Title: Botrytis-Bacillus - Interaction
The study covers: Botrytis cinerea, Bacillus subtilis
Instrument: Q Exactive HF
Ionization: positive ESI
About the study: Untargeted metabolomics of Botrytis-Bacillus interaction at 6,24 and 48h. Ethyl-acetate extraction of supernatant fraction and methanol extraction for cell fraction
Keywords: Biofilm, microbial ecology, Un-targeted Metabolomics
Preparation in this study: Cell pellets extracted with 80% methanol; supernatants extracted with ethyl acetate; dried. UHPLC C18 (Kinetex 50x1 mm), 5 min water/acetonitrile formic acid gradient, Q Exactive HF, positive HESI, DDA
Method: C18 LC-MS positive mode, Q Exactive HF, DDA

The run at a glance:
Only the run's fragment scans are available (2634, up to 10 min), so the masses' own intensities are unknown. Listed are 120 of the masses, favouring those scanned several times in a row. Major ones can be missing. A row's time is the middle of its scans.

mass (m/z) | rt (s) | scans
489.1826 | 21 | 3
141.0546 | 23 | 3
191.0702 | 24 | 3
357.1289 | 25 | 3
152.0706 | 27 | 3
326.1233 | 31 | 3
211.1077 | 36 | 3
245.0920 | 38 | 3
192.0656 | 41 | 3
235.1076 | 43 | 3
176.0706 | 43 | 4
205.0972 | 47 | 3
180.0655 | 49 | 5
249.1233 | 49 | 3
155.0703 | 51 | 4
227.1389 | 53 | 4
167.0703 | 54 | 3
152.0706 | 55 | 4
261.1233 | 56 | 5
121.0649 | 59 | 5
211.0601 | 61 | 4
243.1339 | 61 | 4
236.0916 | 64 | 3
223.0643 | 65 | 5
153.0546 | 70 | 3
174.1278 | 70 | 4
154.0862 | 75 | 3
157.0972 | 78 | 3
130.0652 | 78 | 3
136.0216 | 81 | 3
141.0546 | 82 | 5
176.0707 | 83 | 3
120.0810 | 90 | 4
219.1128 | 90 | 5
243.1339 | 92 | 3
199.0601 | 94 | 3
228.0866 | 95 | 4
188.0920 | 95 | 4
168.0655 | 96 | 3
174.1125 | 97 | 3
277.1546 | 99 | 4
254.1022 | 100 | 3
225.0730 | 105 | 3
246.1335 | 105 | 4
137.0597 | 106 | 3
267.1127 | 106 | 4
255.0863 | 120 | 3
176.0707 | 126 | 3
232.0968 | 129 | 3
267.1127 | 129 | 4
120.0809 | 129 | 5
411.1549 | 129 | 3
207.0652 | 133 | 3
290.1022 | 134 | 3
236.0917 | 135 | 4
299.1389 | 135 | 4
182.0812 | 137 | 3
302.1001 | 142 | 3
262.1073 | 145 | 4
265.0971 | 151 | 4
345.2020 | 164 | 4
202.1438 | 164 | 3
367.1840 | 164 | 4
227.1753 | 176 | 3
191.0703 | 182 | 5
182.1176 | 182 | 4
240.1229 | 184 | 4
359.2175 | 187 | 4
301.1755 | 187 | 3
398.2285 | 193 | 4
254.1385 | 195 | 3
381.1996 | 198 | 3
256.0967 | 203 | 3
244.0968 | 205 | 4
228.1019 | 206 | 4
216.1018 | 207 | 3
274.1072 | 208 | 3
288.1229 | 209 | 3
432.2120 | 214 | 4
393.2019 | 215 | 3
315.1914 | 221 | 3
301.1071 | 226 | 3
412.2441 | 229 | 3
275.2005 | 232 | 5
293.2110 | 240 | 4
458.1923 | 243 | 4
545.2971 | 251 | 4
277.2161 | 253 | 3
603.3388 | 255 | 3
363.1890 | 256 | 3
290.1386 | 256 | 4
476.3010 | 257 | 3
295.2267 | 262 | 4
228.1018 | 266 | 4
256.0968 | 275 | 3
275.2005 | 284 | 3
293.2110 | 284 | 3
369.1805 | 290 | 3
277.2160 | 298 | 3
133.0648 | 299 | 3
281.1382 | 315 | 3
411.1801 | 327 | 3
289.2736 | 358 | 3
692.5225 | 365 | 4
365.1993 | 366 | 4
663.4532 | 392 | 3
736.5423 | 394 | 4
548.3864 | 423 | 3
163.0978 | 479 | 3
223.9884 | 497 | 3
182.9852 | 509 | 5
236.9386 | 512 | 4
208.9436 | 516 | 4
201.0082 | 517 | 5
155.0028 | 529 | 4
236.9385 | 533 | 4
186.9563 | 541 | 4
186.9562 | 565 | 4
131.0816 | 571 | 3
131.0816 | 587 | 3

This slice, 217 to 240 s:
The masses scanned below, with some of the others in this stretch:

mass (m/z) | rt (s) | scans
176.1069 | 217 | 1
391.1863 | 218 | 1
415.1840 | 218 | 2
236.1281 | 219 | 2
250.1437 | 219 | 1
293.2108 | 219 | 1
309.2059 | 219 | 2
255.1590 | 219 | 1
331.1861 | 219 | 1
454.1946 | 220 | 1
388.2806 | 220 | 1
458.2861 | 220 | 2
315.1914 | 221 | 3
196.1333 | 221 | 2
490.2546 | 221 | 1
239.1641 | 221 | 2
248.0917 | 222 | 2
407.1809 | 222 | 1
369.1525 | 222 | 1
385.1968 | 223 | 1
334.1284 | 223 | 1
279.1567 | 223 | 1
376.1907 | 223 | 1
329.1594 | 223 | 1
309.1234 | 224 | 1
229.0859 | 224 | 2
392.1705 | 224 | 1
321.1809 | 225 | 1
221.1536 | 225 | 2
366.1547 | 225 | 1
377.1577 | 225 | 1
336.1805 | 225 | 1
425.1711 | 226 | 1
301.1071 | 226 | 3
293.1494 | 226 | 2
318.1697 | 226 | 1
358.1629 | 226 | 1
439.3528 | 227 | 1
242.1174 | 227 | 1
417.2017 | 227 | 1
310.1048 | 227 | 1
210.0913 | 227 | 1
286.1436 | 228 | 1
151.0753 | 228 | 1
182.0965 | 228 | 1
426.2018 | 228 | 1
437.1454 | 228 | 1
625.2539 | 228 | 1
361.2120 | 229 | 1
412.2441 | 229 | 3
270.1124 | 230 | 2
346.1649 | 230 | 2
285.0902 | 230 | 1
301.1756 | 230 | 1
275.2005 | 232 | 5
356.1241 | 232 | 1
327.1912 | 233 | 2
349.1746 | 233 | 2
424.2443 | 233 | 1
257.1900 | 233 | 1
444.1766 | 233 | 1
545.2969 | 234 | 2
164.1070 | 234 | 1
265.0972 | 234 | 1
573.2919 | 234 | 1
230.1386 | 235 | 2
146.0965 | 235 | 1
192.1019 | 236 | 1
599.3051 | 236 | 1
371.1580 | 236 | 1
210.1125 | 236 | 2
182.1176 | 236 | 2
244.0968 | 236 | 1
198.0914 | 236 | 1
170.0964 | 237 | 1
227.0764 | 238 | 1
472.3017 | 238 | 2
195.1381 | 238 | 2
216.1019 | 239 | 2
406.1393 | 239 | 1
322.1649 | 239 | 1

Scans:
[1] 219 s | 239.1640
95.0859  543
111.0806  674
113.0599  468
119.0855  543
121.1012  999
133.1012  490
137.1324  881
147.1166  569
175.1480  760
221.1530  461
Ion formula C14H23O3+; adduct and structure open. Confidence 1.00.
Annotated peaks:
175.1480: C13H19+ (loss of CH2O2 + H2O)
147.1166: C11H15+ (loss of C3H8O3)
137.1324: C10H17+ (loss of C4H6O3)
133.1012: C10H13+ (loss of C4H10O3)
121.1012: C9H13+ (loss of C5H10O3)
119.0855: C9H11+ (loss of C5H12O3)
113.0599: C6H9O2+ (loss of C8H14O)
111.0806: C7H11O+ (loss of C7H12O2)
95.0859: C7H11+ (loss of C7H12O3)

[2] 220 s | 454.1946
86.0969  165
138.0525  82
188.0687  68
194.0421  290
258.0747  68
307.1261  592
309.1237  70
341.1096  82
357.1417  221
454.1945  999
Likely formula C22H29N3O6 ([M+Na]+, ion C22H29N3NaO6+).

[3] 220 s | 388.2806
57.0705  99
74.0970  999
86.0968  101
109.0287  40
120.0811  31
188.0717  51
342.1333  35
Candidate ion formulas, none certain: C19H38N3O5+ 0.67. If right, neutral C19H37N3O5, [M+H]+. Under C19H38N3O5+: fragments: 188.0717 C11H10NO2+, 86.0968 C5H12N+, 74.0970 C4H12N+, 57.0705 C4H9+. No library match.

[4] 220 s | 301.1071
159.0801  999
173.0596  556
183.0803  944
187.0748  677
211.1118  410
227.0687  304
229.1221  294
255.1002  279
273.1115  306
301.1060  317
No formula scored well. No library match.

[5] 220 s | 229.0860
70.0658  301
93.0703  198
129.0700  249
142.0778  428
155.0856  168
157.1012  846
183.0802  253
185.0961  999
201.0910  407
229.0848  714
Neutral losses: CO to 201.0910, CO2 to 185.0961, CH2O2 to 183.0802, C2H2O3 to 155.0856. Small ions: 157.1012 C12H13+, 155.0856 C12H11+, 129.0700 C10H9+, 93.0703 C7H9+, 70.0658 C4H8N+. Commonly read as 70.0658 (proline immonium), though other structures fit. No formula scored well. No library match.

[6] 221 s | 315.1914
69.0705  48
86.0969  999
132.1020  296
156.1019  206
Likely formula C15H26N2O5 ([M+H]+, ion C15H27N2O5+). Confidence 0.98. Class: Carboxylic acids and derivatives.
Annotated peaks:
156.1019: C8H14NO2+ (loss of C7H13NO3)
132.1020: C6H14NO2+ (loss of C9H13NO3)
86.0969: C5H12N+
69.0705: C5H9+

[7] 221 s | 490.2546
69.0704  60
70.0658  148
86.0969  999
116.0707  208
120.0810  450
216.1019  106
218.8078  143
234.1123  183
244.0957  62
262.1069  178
Ion formula C25H36N3O7+; adduct and structure open. Confidence 0.99.
Annotated peaks:
234.1123: C13H16NO3+
216.1019: C13H14NO2+
120.0810: C8H10N+
116.0707: C5H10NO2+
86.0969: C5H12N+
70.0658: C4H8N+
69.0704: C5H9+

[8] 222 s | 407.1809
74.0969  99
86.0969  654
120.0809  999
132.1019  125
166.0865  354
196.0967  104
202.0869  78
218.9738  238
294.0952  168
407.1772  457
Likely formula C20H26N2O7 ([M+H]+, ion C20H27N2O7+). Confidence 0.94. Class: Carboxylic acids and derivatives.
Annotated peaks:
202.0869: C12H12NO2+
196.0967: C10H14NO3+
166.0865: C9H12NO2+
132.1019: C6H14NO2+
120.0809: C8H10N+
86.0969: C5H12N+
74.0969: C4H12N+

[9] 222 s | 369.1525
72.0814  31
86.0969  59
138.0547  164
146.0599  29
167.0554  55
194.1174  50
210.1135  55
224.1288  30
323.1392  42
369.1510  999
Small ions: 86.0969 C5H12N+, 72.0814 C4H10N+. Commonly read as 86.0969 (leucine or isoleucine immonium), though other structures fit. No formula scored well. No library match.

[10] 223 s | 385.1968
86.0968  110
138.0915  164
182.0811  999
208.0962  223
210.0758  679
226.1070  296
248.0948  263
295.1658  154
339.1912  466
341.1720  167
Likely formula C18H28N2O7 ([M+H]+, ion C18H29N2O7+). Confidence 0.95. Class: Carboxylic acids and derivatives.
Annotated peaks:
341.1720: C16H25N2O6+ (loss of C2H4O)
295.1658: C15H23N2O4+ (loss of C3H6O3)
226.1070: C11H16NO4+ (loss of C7H13NO3)
210.0758: C10H12NO4+ (loss of C8H17NO3)
182.0811: C9H12NO3+
138.0915: C8H12NO+
86.0968: C5H12N+

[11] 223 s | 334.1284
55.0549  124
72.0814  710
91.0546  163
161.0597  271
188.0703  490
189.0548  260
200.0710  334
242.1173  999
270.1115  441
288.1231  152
Likely formula C17H19NO6 ([M+H]+, ion C17H20NO6+). Confidence 0.94. Class: Carboxylic acids and derivatives.
Candidates for C17H19NO6 [M+H]+, with the chance of each:
Cc1c(O)ccc2c(CC(=O)NC(C(=O)O)C(C)C)cc(=O)oc12: 0.19
not listed: 0.81
Annotated peaks:
288.1231: C16H18NO4+ (loss of CH2O2)
242.1173: C15H16NO2+ (loss of C2H4O4)
200.0710: C12H10NO2+ (loss of C5H10O4)
189.0548: C11H9O3+ (loss of C6H11NO3)
188.0703: C11H10NO2+ (loss of C6H10O4)
161.0597: C10H9O2+ (loss of C7H11NO4)
91.0546: C7H7+
72.0814: C4H10N+
55.0549: C4H7+

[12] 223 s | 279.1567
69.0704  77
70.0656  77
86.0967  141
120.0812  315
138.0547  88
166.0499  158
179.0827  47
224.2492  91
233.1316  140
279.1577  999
Small ions: 120.0812 C8H10N+, 86.0967 C5H12N+, 70.0656 C4H8N+, 69.0704 C5H9+. Commonly read as 120.0812 (phenylalanine immonium), 86.0967 (leucine or isoleucine immonium), 70.0656 (proline immonium), though other structures fit. No formula scored well. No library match.

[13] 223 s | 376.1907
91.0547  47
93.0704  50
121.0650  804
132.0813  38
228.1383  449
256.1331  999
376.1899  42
Ion formula probably C24H26NO3+. Confidence 0.77.
Annotated peaks:
376.1899: C24H26NO3+ (precursor)
256.1331: C16H18NO2+ (loss of C8H8O)
228.1383: C15H18NO+ (loss of C9H8O2)
121.0650: C8H9O+
93.0704: C7H9+
91.0547: C7H7+

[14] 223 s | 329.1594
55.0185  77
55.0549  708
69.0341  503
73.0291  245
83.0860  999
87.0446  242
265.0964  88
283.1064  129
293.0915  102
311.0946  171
Ion formula probably C16H25O7+. Confidence 0.78.
Annotated peaks:
87.0446: C4H7O2+
83.0860: C6H11+
73.0291: C3H5O2+
69.0341: C4H5O+
55.0549: C4H7+
55.0185: C3H3O+

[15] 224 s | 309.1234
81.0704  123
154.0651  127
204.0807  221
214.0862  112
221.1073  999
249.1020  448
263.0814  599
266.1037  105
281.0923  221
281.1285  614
Likely formula C18H16N2O3 ([M+H]+, ion C18H17N2O3+). Confidence 0.75.
Annotated peaks:
281.1285: C17H17N2O2+ (loss of CO)
281.0923: C16H13N2O3+ (loss of C2H4)
263.0814: C16H11N2O2+ (loss of C2H6O)
249.1020: C16H13N2O+ (loss of C2H4O2)
221.1073: C15H13N2+ (loss of C3H4O3)
214.0862: C13H12NO2+ (loss of C5H5NO)
204.0807: C15H10N+ (loss of C3H7NO3)
154.0651: C11H8N+ (loss of C7H9NO3)
81.0704: C6H9+

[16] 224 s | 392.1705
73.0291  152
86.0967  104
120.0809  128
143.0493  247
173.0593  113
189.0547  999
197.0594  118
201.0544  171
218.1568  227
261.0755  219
Likely formula C20H25NO7 ([M+H]+, ion C20H26NO7+). Confidence 0.85.
Annotated peaks:
261.0755: C14H13O5+ (loss of C6H13NO2)
201.0544: C12H9O3+ (loss of C8H17NO4)
197.0594: C13H9O2+ (loss of C7H17NO5)
189.0547: C11H9O3+
173.0593: C11H9O2+
143.0493: C10H7O+
120.0809: C8H10N+
86.0967: C5H12N+
73.0291: C3H5O2+

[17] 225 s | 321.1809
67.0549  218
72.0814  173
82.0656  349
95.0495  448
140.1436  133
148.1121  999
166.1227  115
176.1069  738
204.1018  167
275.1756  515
Likely formula C17H24N2O4 ([M+H]+, ion C17H25N2O4+). Confidence 0.78. Class: Carboxylic acids and derivatives.
Annotated peaks:
275.1756: C16H23N2O2+ (loss of CH2O2)
204.1018: C12H14NO2+ (loss of C5H11NO2)
176.1069: C11H14NO+ (loss of C6H11NO3)
166.1227: C10H16NO+ (loss of C7H9NO3)
148.1121: C10H14N+ (loss of C7H11NO4)
140.1436: C9H18N+ (loss of C8H7NO4)
95.0495: C6H7O+
82.0656: C5H8N+
72.0814: C4H10N+
67.0549: C5H7+

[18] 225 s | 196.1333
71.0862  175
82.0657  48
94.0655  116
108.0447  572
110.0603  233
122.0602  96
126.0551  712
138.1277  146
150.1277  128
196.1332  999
Ion formula C11H18NO2+; adduct and structure open. Confidence 1.00.
Annotated peaks:
196.1332: C11H18NO2+ (precursor)
150.1277: C10H16N+ (loss of CH2O2)
138.1277: C9H16N+ (loss of C2H2O2)
126.0551: C6H8NO2+ (loss of C5H10)
122.0602: C7H8NO+ (loss of C4H10O)
110.0603: C6H8NO+ (loss of C5H10O)
108.0447: C6H6NO+ (loss of C5H12O)
94.0655: C6H8N+ (loss of C5H10O2)
82.0657: C5H8N+ (loss of C6H10O2)
71.0862: C5H11+ (loss of C6H7NO2)

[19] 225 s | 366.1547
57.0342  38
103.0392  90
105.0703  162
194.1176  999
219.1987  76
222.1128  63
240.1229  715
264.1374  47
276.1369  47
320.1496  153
Likely formula C18H23NO7 ([M+H]+, ion C18H24NO7+). Confidence 0.81. Class: Carboxylic acids and derivatives.
Annotated peaks:
320.1496: C17H22NO5+ (loss of CH2O2)
240.1229: C12H18NO4+ (loss of C6H6O3)
222.1128: C12H16NO3+ (loss of C6H8O4)
194.1176: C11H16NO2+ (loss of C7H8O5)
105.0703: C8H9+
103.0392: C4H7O3+

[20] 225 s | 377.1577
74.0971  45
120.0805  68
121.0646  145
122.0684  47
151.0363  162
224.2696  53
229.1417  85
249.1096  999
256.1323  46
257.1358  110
Ion formula probably C18H26NaO7+. A better scan would help confirm this. Confidence 0.86.
Annotated peaks:
257.1358: C11H22NaO5+ (loss of C7H4O2)
249.1096: C12H18NaO4+ (loss of C6H8O3)
229.1417: C10H22NaO4+ (loss of C8H4O3)
151.0363: C6H8NaO3+
121.0646: C8H9O+

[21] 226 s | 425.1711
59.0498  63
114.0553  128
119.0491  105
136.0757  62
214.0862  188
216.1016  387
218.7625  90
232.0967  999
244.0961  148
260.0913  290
Likely formula C23H24N2O6 ([M+H]+, ion C23H25N2O6+). Confidence 0.81. Class: Carboxylic acids and derivatives.
Annotated peaks:
232.0967: C13H14NO3+ (loss of C10H11NO3)
216.1016: C13H14NO2+
214.0862: C13H12NO2+
136.0757: C8H10NO+
119.0491: C8H7O+
114.0553: C5H8NO2+
59.0498: C3H7O+

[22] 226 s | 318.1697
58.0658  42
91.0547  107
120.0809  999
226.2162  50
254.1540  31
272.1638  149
Ion formula C18H24NO4+; adduct and structure open. Confidence 1.00. Class: Carboxylic acids and derivatives.
Annotated peaks:
120.0809: C8H10N+ (loss of C10H14O4)
91.0547: C7H7+
58.0658: C3H8N+

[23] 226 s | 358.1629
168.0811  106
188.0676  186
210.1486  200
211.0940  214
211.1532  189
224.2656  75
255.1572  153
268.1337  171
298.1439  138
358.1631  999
Likely formula C18H25NO5 ([M+Na]+, ion C18H25NNaO5+). Confidence 0.93. Class: Carboxylic acids and derivatives. Another ion of the same compound would help confirm this.
Annotated peaks:
358.1631: C18H25NNaO5+ (precursor)
298.1439: C18H20NO3+
268.1337: C17H18NO2+
211.0940: C9H16NaO4+ (loss of C9H9NO)
210.1486: C12H20NO2+ (loss of C6H5NaO3)
168.0811: C12H10N+

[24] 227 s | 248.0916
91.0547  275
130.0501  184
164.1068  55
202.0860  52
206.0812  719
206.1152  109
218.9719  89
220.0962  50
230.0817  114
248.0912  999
Ion formula C13H14NO4+; adduct and structure open. A better scan would help confirm this. Confidence 0.97.
Annotated peaks:
248.0912: C13H14NO4+ (precursor)
230.0817: C13H12NO3+ (loss of H2O)
206.0812: C11H12NO3+ (loss of C2H2O)
202.0860: C12H12NO2+ (loss of CH2O2)
164.1068: C10H14NO+ (loss of C3O3)
130.0501: C5H8NO3+ (loss of C8H6O)
91.0547: C7H7+ (loss of C6H7NO4)

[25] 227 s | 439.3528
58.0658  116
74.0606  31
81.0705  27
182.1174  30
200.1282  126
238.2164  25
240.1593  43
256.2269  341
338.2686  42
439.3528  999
Tentatively CC1(C)CC2(CC(C)(C)N1)OC1(CCCCCCCCCCC1)N(CC(O)CO)C2=O (C25H46N2O4, [M+H]+). Confidence 0.62. Class: Azaspirodecane derivatives.
Candidates for C25H46N2O4 [M+H]+, with the chance of each:
CC1(C)CC2(CC(C)(C)N1)OC1(CCCCCCCCCCC1)N(CC(O)CO)C2=O: 0.62
not listed: 0.38
Annotated peaks:
439.3528: C25H47N2O4+ (precursor)
256.2269: C15H30NO2+ (loss of C10H17NO2)
240.1593: C13H22NO3+ (loss of C12H25NO)
238.2164: C15H28NO+
200.1282: C10H18NO3+
182.1174: C10H16NO2+
81.0705: C6H9+
74.0606: C3H8NO+
58.0658: C3H8N+

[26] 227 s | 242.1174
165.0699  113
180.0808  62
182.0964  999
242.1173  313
Ion formula C15H16NO2+; adduct and structure open. Confidence 1.00.
Annotated peaks:
242.1173: C15H16NO2+ (precursor)
182.0964: C13H12N+ (loss of C2H4O2)
180.0808: C13H10N+ (loss of C2H6O2)
165.0699: C13H9+ (loss of C2H7NO2)

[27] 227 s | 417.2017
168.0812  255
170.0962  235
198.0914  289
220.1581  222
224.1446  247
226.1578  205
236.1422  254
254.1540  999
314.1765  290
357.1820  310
Ion formula probably C22H29N2O6+. Confidence 0.64.
Annotated peaks:
357.1820: C20H25N2O4+ (loss of C2H4O2)
314.1765: C19H24NO3+ (loss of C3H5NO3)
254.1540: C17H20NO+ (loss of C5H9NO5)
236.1422: C14H20O3+•
224.1446: C16H18N+ (loss of C6H11NO6)
220.1581: C13H20N2O+•
198.0914: C13H12NO+
170.0962: C12H12N+
168.0812: C12H10N+

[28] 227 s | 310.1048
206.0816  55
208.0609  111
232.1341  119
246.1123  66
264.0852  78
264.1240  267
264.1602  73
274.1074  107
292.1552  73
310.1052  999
Ion formula C16H17NNaO4+; adduct and structure open. Another ion of the same compound would help confirm this.

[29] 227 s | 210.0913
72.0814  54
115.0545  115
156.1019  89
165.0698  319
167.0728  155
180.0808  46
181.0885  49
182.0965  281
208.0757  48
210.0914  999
Ion formula C14H12NO+; adduct and structure open. Confidence 1.00.
Annotated peaks:
210.0914: C14H12NO+ (precursor)
182.0965: C13H12N+ (loss of CO)
181.0885: C13H11N+•
180.0808: C13H10N+ (loss of CH2O)
167.0728: C12H9N+•
165.0698: C13H9+ (loss of CH3NO)
115.0545: C9H7+ (loss of C5H5NO)

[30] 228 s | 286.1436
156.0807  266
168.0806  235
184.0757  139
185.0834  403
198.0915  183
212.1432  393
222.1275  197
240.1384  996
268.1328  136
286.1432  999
Ion formula C17H20NO3+; adduct and structure open. Confidence 1.00.
Annotated peaks:
286.1432: C17H20NO3+ (precursor)
240.1384: C16H18NO+ (loss of CH2O2)
222.1275: C16H16N+ (loss of CH2O2 + H2O)
212.1432: C15H18N+ (loss of C2H2O3)
198.0915: C13H12NO+ (loss of C4H8O2)
185.0834: C12H11NO+•
184.0757: C12H10NO+ (loss of C5H10O2)
168.0806: C12H10N+ (loss of C5H10O3)
156.0807: C11H10N+ (loss of C6H10O3)

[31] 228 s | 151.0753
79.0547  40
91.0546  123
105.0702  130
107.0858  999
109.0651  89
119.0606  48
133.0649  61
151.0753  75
Likely formula C9H10O2 ([M+H]+, ion C9H11O2+). Confidence 0.99. Class: Benzene and substituted derivatives.
Candidates for C9H10O2 [M+H]+, with the chance of each:
3,4-Dimethylbenzoic acid, Cc1ccc(C(=O)O)cc1C: 0.23
Hydrocinnamic acid, O=C(O)CCc1ccccc1: 0.09
3,5-dimethylbenzoic acid, Cc1cc(C)cc(C(=O)O)c1: 0.08
2,3-dimethylbenzoic acid, Cc1cccc(C(=O)O)c1C: 0.07
2,4-dimethylbenzoic acid, Cc1ccc(C(=O)O)c(C)c1: 0.05
not listed: 0.48
Annotated peaks:
151.0753: C9H11O2+ (precursor)
133.0649: C9H9O+ (loss of H2O)
109.0651: C7H9O+ (loss of C2H2O)
107.0858: C8H11+ (loss of CO2)
105.0702: C8H9+ (loss of CH2O2)
91.0546: C7H7+ (loss of C2H4O2)
79.0547: C6H7+ (loss of C3H4O2)

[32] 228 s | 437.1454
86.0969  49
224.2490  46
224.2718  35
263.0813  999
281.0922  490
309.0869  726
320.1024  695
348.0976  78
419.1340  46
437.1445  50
Likely formula C22H20N4O6 ([M+H]+, ion C22H21N4O6+). Confidence 0.93.
Annotated peaks:
437.1445: C22H21N4O6+ (precursor)
309.0869: C17H13N2O4+ (loss of C5H8N2O2)
281.0922: C16H13N2O3+ (loss of C6H8N2O3)
263.0813: C16H11N2O2+ (loss of C6H10N2O4)
86.0969: C5H12N+

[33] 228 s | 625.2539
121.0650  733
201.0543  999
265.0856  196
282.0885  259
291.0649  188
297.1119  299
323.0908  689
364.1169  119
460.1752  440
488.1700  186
Tentatively Cannabisin D, COc1cc(C2c3cc(O)c(OC)cc3C=C(C(=O)NCCc3ccc(O)cc3)C2C(=O)NCCc2ccc(O)cc2)ccc1O or a related isomer (C36H36N2O8, [M+H]+). Confidence 0.52.
Candidates for C36H36N2O8 [M+H]+, with the chance of each:
Cannabisin D, COc1cc(C2c3cc(O)c(OC)cc3C=C(C(=O)NCCc3ccc(O)cc3)C2C(=O)NCCc2ccc(O)cc2)ccc1O: 0.32
COc1cc(C2c3cc(O)c(OC)cc3C(=CC(=O)NCCc3ccc(O)cc3)C2C(=O)NCCc2ccc(O)cc2)ccc1O: 0.08
Grossamide or its isomer, COc1cc(C2Oc3c(OC)cc(C=CC(=O)NCCc4ccc(O)cc4)cc3C2C(=O)NCCc2ccc(O)cc2)ccc1O: 0.06
Heliotropamide, COc1cc(C=C2C(=O)N(CCc3ccc(O)cc3)C(c3ccc(O)c(OC)c3)C2C(=O)NCCc2ccc(O)cc2)ccc1O: 0.03
COc1cc(C=C(C(=O)NCCc2ccc(O)cc2)C(=Cc2ccc(O)c(OC)c2)C(=O)NCCc2ccc(O)cc2)ccc1O: 0.03
not listed: 0.48
Annotated peaks:
364.1169: C18H20O8+•
297.1119: C18H17O4+
291.0649: C18H11O4+
282.0885: C17H14O4+•
201.0543: C12H9O3+
121.0650: C8H9O+

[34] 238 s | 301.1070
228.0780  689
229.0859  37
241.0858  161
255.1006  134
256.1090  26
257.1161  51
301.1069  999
Likely formula C17H16O5 ([M+H]+, ion C17H17O5+). Confidence 0.84.
Annotated peaks:
301.1069: C17H17O5+ (precursor)
241.0858: C15H13O3+ (loss of C2H4O2)
229.0859: C14H13O3+ (loss of C3H4O2)
228.0780: C14H12O3+•

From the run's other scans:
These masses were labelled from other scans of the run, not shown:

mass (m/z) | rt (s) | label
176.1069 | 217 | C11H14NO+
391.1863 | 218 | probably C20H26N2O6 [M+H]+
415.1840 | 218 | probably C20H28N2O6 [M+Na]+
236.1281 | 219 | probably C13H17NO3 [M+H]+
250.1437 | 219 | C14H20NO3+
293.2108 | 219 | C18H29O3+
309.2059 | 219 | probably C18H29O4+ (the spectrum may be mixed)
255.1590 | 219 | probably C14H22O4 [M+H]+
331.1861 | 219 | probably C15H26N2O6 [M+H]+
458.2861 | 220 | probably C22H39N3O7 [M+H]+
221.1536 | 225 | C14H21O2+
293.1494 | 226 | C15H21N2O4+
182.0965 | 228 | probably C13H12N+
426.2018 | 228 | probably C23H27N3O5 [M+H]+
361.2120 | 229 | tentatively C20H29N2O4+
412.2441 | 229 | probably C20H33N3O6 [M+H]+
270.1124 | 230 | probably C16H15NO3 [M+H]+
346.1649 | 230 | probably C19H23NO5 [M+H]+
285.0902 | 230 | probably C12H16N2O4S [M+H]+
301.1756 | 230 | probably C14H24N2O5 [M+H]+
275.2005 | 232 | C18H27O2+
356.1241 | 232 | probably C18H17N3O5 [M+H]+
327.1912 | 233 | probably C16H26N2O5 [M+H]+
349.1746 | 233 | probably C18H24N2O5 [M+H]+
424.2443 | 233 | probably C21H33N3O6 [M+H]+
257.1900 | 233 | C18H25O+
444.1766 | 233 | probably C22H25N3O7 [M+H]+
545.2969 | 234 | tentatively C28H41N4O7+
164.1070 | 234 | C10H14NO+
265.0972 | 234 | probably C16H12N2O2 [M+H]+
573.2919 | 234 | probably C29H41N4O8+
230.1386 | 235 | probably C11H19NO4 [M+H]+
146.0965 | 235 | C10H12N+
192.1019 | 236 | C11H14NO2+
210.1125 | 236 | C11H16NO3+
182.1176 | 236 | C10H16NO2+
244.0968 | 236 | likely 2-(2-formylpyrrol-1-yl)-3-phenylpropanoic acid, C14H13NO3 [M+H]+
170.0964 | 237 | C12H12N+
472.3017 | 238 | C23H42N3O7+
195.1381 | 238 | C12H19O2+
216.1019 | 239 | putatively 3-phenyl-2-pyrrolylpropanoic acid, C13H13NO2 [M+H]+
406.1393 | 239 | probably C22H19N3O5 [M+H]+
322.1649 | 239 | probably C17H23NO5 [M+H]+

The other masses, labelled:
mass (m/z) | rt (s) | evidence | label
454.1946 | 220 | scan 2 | probably C22H29N3O6 [M+Na]+
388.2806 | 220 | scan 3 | not assigned
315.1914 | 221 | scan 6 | probably C15H26N2O5 [M+H]+
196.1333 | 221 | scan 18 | C11H18NO2+
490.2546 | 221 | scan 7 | C25H36N3O7+
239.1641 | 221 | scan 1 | C14H23O3+
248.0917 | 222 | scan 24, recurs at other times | probably C13H14NO4+ (perhaps background, or a peak's tail)
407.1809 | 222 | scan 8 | probably C20H26N2O7 [M+H]+
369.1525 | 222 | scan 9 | not assigned
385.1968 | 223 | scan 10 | probably C18H28N2O7 [M+H]+
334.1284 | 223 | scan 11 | probably C17H19NO6 [M+H]+
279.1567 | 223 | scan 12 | not assigned
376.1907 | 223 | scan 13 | tentatively C24H26NO3+
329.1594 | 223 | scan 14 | tentatively C16H25O7+
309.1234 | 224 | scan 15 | probably C18H16N2O3 [M+H]+
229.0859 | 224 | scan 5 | not assigned
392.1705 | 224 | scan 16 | probably C20H25NO7 [M+H]+
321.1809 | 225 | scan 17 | probably C17H24N2O4 [M+H]+
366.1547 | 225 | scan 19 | probably C18H23NO7 [M+H]+
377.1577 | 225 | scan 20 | tentatively C18H26NaO7+
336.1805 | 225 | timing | probably [M+H]+ of the molecule that gives 358.1629 (C18H25NO5)
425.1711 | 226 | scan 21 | probably C23H24N2O6 [M+H]+
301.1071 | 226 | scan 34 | probably C17H16O5 [M+H]+
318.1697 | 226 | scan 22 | C18H24NO4+
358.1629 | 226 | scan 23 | probably C18H25NO5 [M+Na]+
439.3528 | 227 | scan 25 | tentatively CC1(C)CC2(CC(C)(C)N1)OC1(CCCCCCCCCCC1)N(CC(O)CO)C2=O, C25H46N2O4 [M+H]+, usually a lab contaminant
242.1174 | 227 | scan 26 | C15H16NO2+
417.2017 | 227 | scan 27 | tentatively C22H29N2O6+
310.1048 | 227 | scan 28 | probably C16H17NNaO4+
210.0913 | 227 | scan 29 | C14H12NO+
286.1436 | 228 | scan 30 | C17H20NO3+
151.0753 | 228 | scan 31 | probably C9H10O2 [M+H]+
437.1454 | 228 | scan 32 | probably C22H20N4O6 [M+H]+
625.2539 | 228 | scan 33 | tentatively Cannabisin D or an isomer, C36H36N2O8 [M+H]+
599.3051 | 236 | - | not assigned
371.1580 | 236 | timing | probably [M+Na]+ of the molecule that gives 349.1746 (C18H24N2O5)
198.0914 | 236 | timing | probably [M+H-H2O]+ of the molecule that gives 216.1019 (putatively 3-phenyl-2-pyrrolylpropanoic acid)
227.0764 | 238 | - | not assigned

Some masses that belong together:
- At 226 s, 2 masses probably come from one molecule, C18H25NO5: 358.1629 [M+Na]+ and 336.1805 [M+H]+.
- At 233 s, 2 masses probably come from one molecule, C18H24N2O5: 349.1746 [M+H]+ and 371.1580 [M+Na]+.
- At 239 s, 2 masses probably come from one molecule, putatively 3-phenyl-2-pyrrolylpropanoic acid (C13H13NO2): 216.1019 [M+H]+ and 198.0914 [M+H-H2O]+.